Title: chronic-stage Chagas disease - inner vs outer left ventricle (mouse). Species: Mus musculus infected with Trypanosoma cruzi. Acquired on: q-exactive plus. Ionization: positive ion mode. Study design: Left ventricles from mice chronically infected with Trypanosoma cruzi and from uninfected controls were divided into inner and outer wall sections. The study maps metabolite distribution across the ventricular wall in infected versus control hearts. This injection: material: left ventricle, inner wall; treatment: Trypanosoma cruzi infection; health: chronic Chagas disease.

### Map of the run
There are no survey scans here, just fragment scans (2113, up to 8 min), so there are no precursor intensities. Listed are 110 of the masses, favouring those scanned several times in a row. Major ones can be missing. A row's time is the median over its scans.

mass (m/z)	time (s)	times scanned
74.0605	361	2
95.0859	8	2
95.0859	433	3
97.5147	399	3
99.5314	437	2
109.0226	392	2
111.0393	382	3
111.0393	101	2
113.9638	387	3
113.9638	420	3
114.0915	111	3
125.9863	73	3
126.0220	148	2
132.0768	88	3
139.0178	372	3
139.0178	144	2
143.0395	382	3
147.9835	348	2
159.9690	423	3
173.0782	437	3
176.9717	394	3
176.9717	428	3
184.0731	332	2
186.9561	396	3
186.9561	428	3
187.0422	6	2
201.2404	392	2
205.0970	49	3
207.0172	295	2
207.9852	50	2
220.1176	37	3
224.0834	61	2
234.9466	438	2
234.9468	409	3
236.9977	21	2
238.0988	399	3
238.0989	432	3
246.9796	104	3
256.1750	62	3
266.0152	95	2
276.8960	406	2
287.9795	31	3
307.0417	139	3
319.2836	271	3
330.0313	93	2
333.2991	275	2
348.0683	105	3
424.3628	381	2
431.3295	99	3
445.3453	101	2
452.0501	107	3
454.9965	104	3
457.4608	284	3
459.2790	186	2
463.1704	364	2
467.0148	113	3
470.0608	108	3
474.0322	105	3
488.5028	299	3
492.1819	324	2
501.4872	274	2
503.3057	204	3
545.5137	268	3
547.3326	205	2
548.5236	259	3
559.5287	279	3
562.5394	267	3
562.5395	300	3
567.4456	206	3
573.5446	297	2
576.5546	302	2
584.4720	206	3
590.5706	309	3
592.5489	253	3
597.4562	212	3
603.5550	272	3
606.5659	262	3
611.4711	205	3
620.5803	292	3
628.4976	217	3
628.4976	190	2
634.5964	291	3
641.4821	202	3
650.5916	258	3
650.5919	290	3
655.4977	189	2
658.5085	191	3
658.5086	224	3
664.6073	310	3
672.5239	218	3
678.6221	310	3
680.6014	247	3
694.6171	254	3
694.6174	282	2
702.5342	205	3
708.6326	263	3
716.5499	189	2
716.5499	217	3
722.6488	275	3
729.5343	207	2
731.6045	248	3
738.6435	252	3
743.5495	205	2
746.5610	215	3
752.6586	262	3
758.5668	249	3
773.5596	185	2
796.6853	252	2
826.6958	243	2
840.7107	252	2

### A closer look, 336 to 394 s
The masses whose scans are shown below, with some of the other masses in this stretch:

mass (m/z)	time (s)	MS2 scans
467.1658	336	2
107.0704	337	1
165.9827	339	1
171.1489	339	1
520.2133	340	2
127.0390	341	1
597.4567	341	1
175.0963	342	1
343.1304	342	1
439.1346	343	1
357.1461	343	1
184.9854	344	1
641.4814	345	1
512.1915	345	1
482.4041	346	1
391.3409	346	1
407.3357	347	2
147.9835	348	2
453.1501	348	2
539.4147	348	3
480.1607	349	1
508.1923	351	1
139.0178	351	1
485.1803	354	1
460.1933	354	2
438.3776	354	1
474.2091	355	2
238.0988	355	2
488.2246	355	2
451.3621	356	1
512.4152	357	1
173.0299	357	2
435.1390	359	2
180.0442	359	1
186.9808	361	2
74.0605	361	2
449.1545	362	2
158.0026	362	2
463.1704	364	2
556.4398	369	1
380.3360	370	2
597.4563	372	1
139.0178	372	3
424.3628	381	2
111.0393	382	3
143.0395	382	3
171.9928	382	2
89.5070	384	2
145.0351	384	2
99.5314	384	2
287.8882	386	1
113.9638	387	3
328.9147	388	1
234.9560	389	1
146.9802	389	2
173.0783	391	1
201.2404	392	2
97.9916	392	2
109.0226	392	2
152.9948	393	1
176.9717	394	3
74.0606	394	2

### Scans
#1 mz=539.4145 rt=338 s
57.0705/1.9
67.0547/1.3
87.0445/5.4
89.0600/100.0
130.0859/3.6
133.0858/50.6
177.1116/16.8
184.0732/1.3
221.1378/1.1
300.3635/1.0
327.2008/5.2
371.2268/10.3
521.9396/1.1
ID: [M+H]+ of C28H58O9; a weak lead is Octaethylene glycol monododecyl ether, CCCCCCCCCCCCOCCOCCOCCOCCOCCOCCOCCOCCO or something close to it. Likely class: Organooxygen compounds.
Chance of each structure for C28H58O9 [M+H]+:
46% Octaethylene glycol monododecyl ether, CCCCCCCCCCCCOCCOCCOCCOCCOCCOCCOCCOCCO
54% not listed
Peak formulas, by exact mass:
87.0445 C4H7O2+
89.0600 C4H9O2+
327.2008 C14H31O8+
371.2268 C16H35O9+

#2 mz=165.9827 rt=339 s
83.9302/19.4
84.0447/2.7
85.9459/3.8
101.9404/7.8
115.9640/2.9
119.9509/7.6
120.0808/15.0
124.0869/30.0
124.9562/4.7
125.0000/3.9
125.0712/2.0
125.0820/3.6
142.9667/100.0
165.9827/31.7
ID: Probably not a sample metabolite as such: iron adduct ion, FeC5H6N2O+.

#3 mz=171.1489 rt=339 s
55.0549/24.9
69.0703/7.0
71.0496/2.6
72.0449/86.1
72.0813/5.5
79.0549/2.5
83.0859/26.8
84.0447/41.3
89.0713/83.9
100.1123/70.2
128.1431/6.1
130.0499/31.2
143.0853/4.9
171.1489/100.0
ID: Ion C9H19N2O+, likely [M+H]+ of C9H18N2O; structure open.
Peak formulas, by exact mass:
55.0549 C4H7+
69.0703 C5H9+
72.0449 C3H6NO+ loss of C6H13N
72.0813 C4H10N+ loss of C5H9NO
83.0859 C6H11+ loss of C3H8N2O
84.0447 C4H6NO+ loss of C5H13N
89.0713 C3H9N2O+ loss of C6H10
100.1123 C6H14N+ loss of C3H5NO
128.1431 C8H18N+ loss of HNCO
171.1489 precursor

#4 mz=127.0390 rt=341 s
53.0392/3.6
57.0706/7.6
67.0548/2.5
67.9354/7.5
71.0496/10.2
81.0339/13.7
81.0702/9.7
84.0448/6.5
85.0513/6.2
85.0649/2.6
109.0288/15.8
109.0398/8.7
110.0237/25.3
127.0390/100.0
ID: Composition C6H7O3+; not identified further.

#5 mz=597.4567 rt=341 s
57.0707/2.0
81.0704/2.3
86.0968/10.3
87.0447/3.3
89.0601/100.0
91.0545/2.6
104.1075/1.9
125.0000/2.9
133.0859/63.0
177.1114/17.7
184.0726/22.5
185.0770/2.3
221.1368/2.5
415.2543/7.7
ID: Low-mass fragments fit 89.0601 C4H9O2+, 86.0968 C5H12N+. No confident formula. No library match.

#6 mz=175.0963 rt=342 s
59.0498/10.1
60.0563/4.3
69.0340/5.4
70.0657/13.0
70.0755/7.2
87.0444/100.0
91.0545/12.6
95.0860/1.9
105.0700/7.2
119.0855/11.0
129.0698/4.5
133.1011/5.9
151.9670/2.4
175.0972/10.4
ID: Low-mass fragments fit 87.0444 C4H7O2+, 70.0657 C4H8N+, 69.0340 C4H5O+, 59.0498 C3H7O+. No confident formula. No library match.

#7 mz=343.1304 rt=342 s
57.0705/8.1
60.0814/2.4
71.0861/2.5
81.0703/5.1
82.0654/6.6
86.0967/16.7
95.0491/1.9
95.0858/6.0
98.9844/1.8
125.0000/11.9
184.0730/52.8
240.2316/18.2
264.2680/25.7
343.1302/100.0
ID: Low-mass fragments fit 95.0858 C7H11+, 86.0967 C5H12N+, 82.0654 C5H8N+, 81.0703 C6H9+, 57.0705 C4H9+. No confident formula. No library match.

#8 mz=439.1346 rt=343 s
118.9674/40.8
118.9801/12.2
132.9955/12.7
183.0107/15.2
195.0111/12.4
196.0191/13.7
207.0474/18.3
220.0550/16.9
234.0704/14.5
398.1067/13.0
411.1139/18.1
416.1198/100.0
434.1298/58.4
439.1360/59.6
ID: No confident formula. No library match.

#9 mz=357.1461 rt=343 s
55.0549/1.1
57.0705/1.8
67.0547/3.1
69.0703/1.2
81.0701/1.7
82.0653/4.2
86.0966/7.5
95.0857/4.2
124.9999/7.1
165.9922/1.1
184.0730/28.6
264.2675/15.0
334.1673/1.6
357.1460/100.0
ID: Low-mass fragments fit 95.0857 C7H11+, 86.0966 C5H12N+, 82.0653 C5H8N+, 81.0701 C6H9+, 67.0547 C5H7+, 57.0705 C4H9+. No confident formula. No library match.

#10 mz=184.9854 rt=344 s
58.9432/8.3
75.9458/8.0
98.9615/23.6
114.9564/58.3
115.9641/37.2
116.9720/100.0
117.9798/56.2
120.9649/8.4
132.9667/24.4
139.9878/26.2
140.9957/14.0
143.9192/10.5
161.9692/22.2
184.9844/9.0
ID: Reads as inorganic or metal-containing ion.

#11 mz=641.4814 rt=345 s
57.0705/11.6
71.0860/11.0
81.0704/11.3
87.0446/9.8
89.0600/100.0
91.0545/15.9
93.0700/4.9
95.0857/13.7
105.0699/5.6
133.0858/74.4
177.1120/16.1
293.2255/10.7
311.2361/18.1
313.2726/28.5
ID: Ion C33H69O11+, likely [M+H]+ of C33H68O11; structure open. Likely class: Organooxygen compounds.
Peak formulas, by exact mass:
57.0705 C4H9+
71.0860 C5H11+
81.0704 C6H9+
87.0446 C4H7O2+
89.0600 C4H9O2+
91.0545 C7H7+
93.0700 C7H9+
95.0857 C7H11+
105.0699 C8H9+
311.2361 C22H31O+

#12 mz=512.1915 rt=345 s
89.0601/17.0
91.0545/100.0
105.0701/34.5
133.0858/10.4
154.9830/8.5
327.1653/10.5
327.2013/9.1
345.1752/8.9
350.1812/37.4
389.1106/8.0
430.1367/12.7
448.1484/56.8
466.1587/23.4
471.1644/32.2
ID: Low-mass fragments fit 105.0701 C8H9+, 91.0545 C7H7+, 89.0601 C4H9O2+. No confident formula. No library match.

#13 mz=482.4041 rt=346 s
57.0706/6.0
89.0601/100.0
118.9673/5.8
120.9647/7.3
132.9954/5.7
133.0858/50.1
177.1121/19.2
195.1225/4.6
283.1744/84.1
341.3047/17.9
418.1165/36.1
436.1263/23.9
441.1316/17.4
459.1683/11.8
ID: Ion C25H56NO7+, likely [M+NH4]+ of C25H52O7; structure open.
Peak formulas, by exact mass:
57.0706 C4H9+
195.1225 C8H19O5+
283.1744 C12H27O7+

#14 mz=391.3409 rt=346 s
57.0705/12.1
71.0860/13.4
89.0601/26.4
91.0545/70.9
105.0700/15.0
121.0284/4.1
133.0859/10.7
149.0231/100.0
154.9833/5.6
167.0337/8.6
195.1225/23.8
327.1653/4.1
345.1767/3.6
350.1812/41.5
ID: Tentative composition C22H47O5+. A better scan would help confirm this.
Peak formulas, by exact mass:
57.0705 C4H9+
71.0860 C5H11+
91.0545 C7H7+
105.0700 C8H9+
195.1225 C8H19O5+

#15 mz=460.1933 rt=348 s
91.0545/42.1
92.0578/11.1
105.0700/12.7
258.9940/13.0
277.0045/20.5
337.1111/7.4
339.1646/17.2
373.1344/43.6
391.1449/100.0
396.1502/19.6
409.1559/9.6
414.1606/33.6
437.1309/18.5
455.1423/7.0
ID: Low-mass fragments fit 105.0700 C8H9+, 91.0545 C7H7+. No confident formula. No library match.

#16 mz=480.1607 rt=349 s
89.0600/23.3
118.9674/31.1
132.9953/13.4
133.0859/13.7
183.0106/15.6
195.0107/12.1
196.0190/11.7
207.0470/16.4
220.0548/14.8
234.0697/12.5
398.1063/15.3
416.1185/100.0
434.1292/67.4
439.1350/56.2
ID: Low-mass fragments fit 89.0600 C4H9O2+. No confident formula. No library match.

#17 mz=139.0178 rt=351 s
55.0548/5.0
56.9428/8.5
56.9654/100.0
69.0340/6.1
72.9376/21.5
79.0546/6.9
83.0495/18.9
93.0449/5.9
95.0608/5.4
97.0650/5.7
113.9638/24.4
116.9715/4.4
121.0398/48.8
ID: Probably not a sample metabolite as such: calcium adduct ion, CaC4H7N2O+. A better scan would help confirm this.

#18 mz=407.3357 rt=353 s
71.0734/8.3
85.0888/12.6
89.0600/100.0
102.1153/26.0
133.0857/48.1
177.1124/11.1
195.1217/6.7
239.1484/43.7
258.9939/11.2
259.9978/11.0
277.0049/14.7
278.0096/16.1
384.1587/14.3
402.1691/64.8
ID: [M+H]+ of C22H46O6; a weak lead is Laureth-5, CCCCCCCCCCCCOCCOCCOCCOCCOCCO or something close to it. Likely class: Organooxygen compounds.
Chance of each structure for C22H46O6 [M+H]+:
14% Laureth-5, CCCCCCCCCCCCOCCOCCOCCOCCOCCO
9% CCCCCCCCCCC(C)OCCOCCOCCOCCOCCO
77% not listed
Peak formulas, by exact mass:
239.1484 C10H23O6+

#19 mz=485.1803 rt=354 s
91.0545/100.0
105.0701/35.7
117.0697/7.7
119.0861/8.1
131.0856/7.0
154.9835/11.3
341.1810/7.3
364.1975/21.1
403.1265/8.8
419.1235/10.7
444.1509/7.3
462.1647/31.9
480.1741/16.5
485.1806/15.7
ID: Low-mass fragments fit 131.0856 C10H11+, 119.0861 C9H11+, 117.0697 C9H9+, 105.0701 C8H9+, 91.0545 C7H7+. No confident formula. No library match.

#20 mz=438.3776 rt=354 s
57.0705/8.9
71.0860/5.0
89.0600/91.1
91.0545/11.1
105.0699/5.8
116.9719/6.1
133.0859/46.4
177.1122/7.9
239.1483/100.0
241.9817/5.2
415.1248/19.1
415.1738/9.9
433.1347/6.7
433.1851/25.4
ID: Ion C23H52NO6+, likely [M+NH4]+ of C23H48O6; structure open. Likely class: Organooxygen compounds.
Chance of each structure for C23H48O6 [M+NH4]+:
12% CCCCCCCCCCCC(C)OCCOCCOCCOCCOCCO (in silico)
9% 2-[2-[2-[2-(2-tridecoxyethoxy)ethoxy]ethoxy]ethoxy]ethanol, CCCCCCCCCCCCCOCCOCCOCCOCCOCCO
79% not listed
Peak formulas, by exact mass:
57.0705 C4H9+
71.0860 C5H11+
91.0545 C7H7+
105.0699 C8H9+
239.1483 C10H23O6+

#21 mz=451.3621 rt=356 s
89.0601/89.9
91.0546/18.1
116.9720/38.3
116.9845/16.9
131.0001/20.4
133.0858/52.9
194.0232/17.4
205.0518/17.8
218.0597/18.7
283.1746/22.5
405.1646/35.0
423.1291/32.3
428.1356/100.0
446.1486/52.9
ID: Ion C24H51O7+, likely [M+H]+ of C24H50O7; structure open. Some main peaks are unassigned, so the spectrum may be mixed.

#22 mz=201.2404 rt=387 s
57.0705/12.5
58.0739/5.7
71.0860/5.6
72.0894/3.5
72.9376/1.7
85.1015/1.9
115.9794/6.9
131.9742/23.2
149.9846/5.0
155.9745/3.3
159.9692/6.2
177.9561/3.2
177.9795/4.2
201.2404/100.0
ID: No confident formula. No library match.

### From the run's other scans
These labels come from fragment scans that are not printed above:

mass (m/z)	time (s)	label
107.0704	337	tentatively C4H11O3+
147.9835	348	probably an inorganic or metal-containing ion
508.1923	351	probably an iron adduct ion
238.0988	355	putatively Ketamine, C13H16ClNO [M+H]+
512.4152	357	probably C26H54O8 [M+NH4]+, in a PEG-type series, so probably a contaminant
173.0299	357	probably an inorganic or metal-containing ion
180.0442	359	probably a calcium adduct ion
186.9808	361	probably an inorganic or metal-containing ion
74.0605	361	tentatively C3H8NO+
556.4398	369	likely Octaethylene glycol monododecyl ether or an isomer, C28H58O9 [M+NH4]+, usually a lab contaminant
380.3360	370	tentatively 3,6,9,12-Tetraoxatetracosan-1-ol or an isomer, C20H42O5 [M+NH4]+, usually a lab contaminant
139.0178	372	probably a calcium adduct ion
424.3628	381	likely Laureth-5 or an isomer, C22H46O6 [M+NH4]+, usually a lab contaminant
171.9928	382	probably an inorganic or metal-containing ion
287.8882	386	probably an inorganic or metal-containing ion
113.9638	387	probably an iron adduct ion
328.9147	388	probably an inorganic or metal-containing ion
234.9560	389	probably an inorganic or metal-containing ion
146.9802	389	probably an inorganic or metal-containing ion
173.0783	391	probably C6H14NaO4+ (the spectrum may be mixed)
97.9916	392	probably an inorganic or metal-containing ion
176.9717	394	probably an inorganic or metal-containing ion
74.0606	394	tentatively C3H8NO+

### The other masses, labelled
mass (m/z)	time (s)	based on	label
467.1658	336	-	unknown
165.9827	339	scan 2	probably an iron adduct ion
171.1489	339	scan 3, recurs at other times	probably C9H18N2O [M+H]+ (perhaps background, or a peak's tail)
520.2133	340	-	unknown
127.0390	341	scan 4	probably C6H7O3+
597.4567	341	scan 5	unknown
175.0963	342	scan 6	unknown
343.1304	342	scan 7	unknown
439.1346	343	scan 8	unknown
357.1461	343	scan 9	unknown
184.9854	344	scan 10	probably an inorganic or metal-containing ion
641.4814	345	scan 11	probably C33H68O11 [M+H]+
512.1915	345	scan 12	unknown
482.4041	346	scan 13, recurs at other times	probably C25H52O7 [M+NH4]+ (perhaps background, or a peak's tail)
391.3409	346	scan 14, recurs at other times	tentatively C22H47O5+ (perhaps background, or a peak's tail)
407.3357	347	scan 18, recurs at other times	tentatively Laureth-5 or an isomer, C22H46O6 [M+H]+, usually a lab contaminant (perhaps background, or a peak's tail)
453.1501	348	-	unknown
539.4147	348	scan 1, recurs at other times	tentatively Octaethylene glycol monododecyl ether or an isomer, C28H58O9 [M+H]+, usually a lab contaminant (perhaps background, or a peak's tail)
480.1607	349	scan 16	unknown
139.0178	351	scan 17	probably a calcium adduct ion
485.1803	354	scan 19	unknown
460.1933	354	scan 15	unknown
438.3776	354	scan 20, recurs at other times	probably C23H48O6 [M+NH4]+ (perhaps background, or a peak's tail)
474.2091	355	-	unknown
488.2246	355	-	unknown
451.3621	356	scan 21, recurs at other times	probably C24H50O7 [M+H]+ (the spectrum may be mixed) (perhaps background, or a peak's tail)
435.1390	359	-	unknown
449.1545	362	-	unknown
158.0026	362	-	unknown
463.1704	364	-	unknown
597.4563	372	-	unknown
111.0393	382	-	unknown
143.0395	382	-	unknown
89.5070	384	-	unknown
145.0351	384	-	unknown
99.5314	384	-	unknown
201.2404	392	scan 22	unknown
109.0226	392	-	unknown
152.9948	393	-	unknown